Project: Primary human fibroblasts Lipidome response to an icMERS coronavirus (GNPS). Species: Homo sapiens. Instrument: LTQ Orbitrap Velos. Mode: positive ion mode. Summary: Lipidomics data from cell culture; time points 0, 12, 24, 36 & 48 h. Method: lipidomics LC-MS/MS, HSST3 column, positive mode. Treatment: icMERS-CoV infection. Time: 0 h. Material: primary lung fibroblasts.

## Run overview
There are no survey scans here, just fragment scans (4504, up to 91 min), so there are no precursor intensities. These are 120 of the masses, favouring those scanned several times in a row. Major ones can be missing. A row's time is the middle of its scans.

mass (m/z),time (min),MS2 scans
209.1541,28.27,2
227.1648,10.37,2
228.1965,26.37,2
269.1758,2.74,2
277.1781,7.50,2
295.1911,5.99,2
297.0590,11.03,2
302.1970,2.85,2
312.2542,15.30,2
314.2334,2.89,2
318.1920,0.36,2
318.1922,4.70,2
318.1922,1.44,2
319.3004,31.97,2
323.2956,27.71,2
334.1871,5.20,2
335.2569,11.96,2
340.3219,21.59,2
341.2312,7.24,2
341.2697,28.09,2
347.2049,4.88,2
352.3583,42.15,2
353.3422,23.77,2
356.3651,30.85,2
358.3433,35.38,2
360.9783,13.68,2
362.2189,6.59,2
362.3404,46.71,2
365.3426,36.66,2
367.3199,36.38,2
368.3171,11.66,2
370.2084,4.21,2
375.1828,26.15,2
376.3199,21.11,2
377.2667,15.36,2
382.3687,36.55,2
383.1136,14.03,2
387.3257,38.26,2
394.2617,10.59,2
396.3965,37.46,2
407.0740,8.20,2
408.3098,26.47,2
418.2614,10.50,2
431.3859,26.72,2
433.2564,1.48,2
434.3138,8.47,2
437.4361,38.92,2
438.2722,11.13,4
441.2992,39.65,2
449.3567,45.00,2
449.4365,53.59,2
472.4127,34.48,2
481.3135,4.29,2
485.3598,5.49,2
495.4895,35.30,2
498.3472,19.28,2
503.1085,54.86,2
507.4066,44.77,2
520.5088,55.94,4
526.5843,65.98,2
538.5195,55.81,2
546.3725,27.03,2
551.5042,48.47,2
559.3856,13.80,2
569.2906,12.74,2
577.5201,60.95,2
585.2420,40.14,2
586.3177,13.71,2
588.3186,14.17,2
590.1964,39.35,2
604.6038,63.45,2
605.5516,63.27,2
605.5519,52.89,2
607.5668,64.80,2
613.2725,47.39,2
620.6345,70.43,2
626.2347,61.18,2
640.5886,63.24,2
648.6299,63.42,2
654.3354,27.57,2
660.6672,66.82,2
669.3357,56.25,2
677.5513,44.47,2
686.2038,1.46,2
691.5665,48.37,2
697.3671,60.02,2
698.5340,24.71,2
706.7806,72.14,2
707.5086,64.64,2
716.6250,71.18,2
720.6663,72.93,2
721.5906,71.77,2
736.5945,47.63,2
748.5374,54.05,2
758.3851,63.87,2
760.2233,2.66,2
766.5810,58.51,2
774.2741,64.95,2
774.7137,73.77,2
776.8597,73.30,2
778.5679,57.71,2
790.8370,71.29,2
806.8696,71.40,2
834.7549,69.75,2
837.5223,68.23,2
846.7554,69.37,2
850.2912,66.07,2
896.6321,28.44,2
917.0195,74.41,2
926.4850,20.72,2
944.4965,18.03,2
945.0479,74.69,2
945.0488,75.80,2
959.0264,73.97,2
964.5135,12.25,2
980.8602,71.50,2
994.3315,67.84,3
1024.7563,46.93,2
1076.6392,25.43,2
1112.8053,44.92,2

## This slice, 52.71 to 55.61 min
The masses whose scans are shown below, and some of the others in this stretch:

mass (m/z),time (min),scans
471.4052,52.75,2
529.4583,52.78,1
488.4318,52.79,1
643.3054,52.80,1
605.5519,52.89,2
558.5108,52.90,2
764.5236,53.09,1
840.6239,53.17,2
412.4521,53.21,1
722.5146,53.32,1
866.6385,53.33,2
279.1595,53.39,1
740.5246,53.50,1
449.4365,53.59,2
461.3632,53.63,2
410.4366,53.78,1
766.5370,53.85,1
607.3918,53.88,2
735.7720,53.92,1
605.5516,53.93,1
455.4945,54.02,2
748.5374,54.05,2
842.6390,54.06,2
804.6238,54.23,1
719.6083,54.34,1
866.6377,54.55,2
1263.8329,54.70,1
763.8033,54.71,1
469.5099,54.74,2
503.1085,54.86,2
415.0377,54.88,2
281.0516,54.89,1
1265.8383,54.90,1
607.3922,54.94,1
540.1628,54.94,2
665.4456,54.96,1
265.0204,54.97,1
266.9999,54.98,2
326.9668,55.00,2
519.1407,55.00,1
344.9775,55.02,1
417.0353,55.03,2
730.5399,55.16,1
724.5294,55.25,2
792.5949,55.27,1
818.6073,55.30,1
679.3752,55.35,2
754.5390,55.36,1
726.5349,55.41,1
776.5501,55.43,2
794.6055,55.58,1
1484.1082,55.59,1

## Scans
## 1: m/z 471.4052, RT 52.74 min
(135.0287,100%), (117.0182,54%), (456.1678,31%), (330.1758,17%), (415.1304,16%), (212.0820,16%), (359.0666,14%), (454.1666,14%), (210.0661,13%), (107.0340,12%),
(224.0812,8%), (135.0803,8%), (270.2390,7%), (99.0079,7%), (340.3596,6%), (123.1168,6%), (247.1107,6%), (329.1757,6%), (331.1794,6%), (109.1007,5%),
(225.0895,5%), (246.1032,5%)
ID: Assigned ions: 135.0287 C4H7O5+, 117.0182 C4H5O4+, 107.0340 C3H7O4+. C28H55O5+; most likely C28H54O5 as [M+H]+. No structure assigned.

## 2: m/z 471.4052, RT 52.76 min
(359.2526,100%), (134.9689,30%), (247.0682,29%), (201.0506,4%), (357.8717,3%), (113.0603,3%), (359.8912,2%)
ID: Ion formula C28H55O5+; adduct and structure open. This scan alone may not settle the call. Much of the strong signal is not assigned to this ion.

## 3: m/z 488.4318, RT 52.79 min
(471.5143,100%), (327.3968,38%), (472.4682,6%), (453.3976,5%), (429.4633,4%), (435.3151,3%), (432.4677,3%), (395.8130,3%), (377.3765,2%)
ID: Best ion formula, uncertain: C28H58NO5+. This scan alone may not settle the call. Much of the strong signal is not assigned to this ion.

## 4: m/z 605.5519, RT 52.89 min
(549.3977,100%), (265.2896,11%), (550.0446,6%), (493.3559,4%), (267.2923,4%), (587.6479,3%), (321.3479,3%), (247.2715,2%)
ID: Best ion formula, uncertain: C39H73O4+. This scan alone may not settle the call. Much of the strong signal is not assigned to this ion.

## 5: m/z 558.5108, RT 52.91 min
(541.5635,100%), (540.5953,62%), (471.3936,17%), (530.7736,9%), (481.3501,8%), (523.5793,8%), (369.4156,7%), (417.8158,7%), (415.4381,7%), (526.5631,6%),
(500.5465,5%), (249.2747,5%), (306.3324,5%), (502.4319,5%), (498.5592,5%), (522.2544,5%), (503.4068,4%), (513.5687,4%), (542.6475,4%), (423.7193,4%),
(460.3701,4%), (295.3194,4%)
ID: Best ion formula, uncertain: C33H68NO5+. This scan alone may not settle the call.

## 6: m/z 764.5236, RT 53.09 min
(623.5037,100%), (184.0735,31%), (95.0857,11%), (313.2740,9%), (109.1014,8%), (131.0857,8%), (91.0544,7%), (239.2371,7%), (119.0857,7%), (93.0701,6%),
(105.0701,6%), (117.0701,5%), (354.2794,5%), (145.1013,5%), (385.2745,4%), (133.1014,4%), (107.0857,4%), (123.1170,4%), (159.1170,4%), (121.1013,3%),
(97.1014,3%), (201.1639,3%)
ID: Fragment formulas: 313.2740 C19H37O3+, 184.0735 C5H15NO4P+, 95.0857 C7H11+. Ion formula C43H75NO8P+; adduct and structure open.

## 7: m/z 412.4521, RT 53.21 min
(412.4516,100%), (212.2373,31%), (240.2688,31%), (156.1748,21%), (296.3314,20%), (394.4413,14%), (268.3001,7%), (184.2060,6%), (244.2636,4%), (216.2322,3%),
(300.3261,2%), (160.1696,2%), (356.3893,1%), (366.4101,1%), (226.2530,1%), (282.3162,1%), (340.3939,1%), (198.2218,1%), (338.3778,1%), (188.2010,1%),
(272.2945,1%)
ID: Fragments: 394.4413 C27H56N+, 296.3314 C20H42N+, 268.3001 C18H38N+, 240.2688 C16H34N+, 212.2373 C14H30N+, 156.1748 C10H22N+. C27H58NO+; most likely C27H57NO as [M+H]+. No structure assigned.

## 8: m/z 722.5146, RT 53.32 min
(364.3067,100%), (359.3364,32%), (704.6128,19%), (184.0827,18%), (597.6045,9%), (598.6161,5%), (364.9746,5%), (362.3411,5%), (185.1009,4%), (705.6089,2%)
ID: Ion formula C41H73NO7P+; adduct and structure open. This scan alone may not settle the call.

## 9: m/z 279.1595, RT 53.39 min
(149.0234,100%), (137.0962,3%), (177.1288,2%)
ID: [M+H]+ of C16H22O4; a weak lead is Dibutyl phthalate, CCCCOC(=O)c1ccccc1C(=O)OCCCC or something close to it.

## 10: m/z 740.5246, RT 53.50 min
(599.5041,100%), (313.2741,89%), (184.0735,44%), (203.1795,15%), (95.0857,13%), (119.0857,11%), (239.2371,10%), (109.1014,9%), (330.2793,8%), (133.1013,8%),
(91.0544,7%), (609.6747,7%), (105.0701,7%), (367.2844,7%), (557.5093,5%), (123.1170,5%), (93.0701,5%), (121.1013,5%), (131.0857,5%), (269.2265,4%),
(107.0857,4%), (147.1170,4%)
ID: Fragment formulas: 599.5041 C39H67O4+, 313.2741 C19H37O3+, 184.0735 C5H15NO4P+. Ion formula C41H75NO8P+; adduct and structure open.

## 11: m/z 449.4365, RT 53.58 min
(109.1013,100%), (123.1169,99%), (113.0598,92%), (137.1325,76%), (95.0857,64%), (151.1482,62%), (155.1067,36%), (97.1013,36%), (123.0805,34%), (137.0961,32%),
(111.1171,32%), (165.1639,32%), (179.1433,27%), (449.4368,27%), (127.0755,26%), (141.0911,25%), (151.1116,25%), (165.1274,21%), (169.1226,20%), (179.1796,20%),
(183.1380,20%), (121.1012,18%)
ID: Peaks explained: 137.1325 C10H17+, 123.1169 C9H15+, 113.0598 C6H9O2+, 109.1013 C8H13+. Formula only (level 4): ion C30H57O2+; adduct uncertain.

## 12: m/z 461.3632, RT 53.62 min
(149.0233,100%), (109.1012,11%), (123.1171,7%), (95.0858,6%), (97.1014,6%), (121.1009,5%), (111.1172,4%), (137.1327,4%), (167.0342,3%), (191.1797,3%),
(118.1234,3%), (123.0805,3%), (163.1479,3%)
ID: Assigned ions: 149.0233 C8H5O3+, 123.1171 C9H15+, 121.1009 C9H13+, 109.1012 C8H13+, 97.1014 C7H13+, 95.0858 C7H11+. Ion formula C29H49O4+; adduct and structure open.

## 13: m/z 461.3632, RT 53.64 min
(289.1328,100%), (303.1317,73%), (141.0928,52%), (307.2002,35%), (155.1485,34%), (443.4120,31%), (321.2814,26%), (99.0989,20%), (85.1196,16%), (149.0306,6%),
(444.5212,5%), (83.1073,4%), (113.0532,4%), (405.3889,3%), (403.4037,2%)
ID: Ion formula C29H49O4+; adduct and structure open. This scan alone may not settle the call. Much of the strong signal is not assigned to this ion.

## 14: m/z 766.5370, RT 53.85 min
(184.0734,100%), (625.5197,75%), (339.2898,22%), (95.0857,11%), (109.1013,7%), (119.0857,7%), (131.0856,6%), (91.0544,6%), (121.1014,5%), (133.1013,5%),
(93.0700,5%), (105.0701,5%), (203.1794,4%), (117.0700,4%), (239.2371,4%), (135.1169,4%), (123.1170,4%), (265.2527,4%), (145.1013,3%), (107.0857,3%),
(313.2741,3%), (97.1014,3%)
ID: Assigned product ions: 339.2898 C21H39O3+, 184.0734 C5H15NO4P+, 131.0856 C10H11+, 119.0857 C9H11+, 109.1013 C8H13+, 95.0857 C7H11+. Ion formula C43H77NO8P+; adduct and structure open.

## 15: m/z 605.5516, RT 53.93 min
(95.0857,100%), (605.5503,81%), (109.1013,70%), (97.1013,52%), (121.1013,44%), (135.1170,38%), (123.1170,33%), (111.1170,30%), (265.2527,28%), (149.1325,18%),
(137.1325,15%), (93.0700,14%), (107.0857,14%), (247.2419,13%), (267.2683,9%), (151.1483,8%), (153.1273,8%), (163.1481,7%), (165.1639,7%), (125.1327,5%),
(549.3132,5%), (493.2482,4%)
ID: Fragments: 109.1013 C8H13+, 95.0857 C7H11+. Ion formula C39H73O4+; adduct and structure open.

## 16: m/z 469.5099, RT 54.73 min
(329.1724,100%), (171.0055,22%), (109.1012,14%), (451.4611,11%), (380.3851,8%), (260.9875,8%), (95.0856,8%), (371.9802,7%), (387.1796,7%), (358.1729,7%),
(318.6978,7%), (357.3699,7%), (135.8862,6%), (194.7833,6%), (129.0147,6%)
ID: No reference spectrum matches. No confident formula. Low-mass fragments fit 109.1012 C8H13+, 95.0856 C7H11+.

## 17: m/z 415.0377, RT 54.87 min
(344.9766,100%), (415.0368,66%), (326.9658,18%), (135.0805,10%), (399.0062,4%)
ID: Likely inorganic or metal-containing ion.

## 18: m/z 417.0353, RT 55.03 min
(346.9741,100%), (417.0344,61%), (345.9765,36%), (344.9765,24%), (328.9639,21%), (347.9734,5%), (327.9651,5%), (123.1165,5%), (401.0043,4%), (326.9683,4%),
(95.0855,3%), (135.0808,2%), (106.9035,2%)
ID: Likely inorganic or metal-containing ion.

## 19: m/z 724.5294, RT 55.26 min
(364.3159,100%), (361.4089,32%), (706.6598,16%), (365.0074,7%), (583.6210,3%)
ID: Ion formula C41H75NO7P+; adduct and structure open. This scan alone may not settle the call.

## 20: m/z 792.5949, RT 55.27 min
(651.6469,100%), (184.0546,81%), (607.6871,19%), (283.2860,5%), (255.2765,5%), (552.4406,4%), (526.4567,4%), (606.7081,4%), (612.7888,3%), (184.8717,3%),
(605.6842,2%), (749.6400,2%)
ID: Best ion formula, uncertain: C46H83NO7P+. This scan alone may not settle the call. Much of the strong signal is not assigned to this ion.

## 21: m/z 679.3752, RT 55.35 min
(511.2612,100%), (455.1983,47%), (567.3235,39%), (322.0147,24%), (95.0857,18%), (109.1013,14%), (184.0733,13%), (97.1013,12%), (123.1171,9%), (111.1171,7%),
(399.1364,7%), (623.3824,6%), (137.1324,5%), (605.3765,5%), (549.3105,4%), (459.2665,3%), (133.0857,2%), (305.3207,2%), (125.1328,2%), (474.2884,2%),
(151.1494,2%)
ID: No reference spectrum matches. No confident formula. Low-mass fragments fit 123.1171 C9H15+, 111.1171 C8H15+, 109.1013 C8H13+, 97.1013 C7H13+, 95.0857 C7H11+.

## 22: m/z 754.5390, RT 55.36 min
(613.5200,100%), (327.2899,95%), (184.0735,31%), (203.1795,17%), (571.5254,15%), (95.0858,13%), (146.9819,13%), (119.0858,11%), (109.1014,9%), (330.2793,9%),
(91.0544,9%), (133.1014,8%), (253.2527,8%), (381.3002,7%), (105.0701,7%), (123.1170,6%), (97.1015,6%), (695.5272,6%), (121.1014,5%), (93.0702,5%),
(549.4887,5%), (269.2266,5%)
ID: Ion formula C42H77NO8P+; adduct and structure open.

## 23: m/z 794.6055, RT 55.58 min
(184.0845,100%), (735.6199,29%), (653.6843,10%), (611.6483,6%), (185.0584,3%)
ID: Best ion formula, uncertain: C46H85NO7P+. This scan alone may not settle the call.

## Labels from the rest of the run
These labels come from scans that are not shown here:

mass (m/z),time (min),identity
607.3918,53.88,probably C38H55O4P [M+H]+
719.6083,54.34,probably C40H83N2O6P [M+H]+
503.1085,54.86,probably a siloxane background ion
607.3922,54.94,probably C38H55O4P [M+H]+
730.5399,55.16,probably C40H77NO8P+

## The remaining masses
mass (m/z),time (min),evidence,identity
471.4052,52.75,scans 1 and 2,probably C28H54O5 [M+H]+
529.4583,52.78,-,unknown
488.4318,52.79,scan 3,tentatively C28H58NO5+ (the spectrum may be mixed)
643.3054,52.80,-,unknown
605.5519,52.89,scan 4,tentatively C39H73O4+ (the spectrum may be mixed)
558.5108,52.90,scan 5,tentatively C33H68NO5+
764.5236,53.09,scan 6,C43H75NO8P+
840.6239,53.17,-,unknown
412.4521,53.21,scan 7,probably C27H57NO [M+H]+
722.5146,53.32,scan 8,probably C41H73NO7P+
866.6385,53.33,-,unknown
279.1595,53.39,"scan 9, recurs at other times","tentatively Dibutyl phthalate or an isomer, C16H22O4 [M+H]+, usually a lab contaminant (perhaps background, or a peak's tail)"
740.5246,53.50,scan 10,C41H75NO8P+
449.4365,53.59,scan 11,C30H57O2+
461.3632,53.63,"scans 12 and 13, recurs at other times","C29H49O4+ (perhaps background, or a peak's tail)"
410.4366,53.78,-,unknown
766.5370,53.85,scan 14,C43H77NO8P+
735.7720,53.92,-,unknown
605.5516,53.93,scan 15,C39H73O4+
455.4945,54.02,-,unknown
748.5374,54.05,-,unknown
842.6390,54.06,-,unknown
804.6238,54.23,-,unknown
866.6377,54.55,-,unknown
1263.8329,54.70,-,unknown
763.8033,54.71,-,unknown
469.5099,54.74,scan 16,unknown
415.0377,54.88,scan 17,probably an inorganic or metal-containing ion
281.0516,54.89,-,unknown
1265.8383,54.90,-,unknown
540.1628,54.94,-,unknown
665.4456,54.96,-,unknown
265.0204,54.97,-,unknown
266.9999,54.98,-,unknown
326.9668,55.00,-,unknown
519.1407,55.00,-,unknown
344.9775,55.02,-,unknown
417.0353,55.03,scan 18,probably an inorganic or metal-containing ion
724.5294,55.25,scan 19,probably C41H75NO7P+
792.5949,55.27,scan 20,tentatively C46H83NO7P+ (the spectrum may be mixed)
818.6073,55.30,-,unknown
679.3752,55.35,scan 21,unknown
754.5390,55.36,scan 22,C42H77NO8P+
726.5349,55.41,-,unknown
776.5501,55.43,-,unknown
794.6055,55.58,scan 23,tentatively C46H85NO7P+
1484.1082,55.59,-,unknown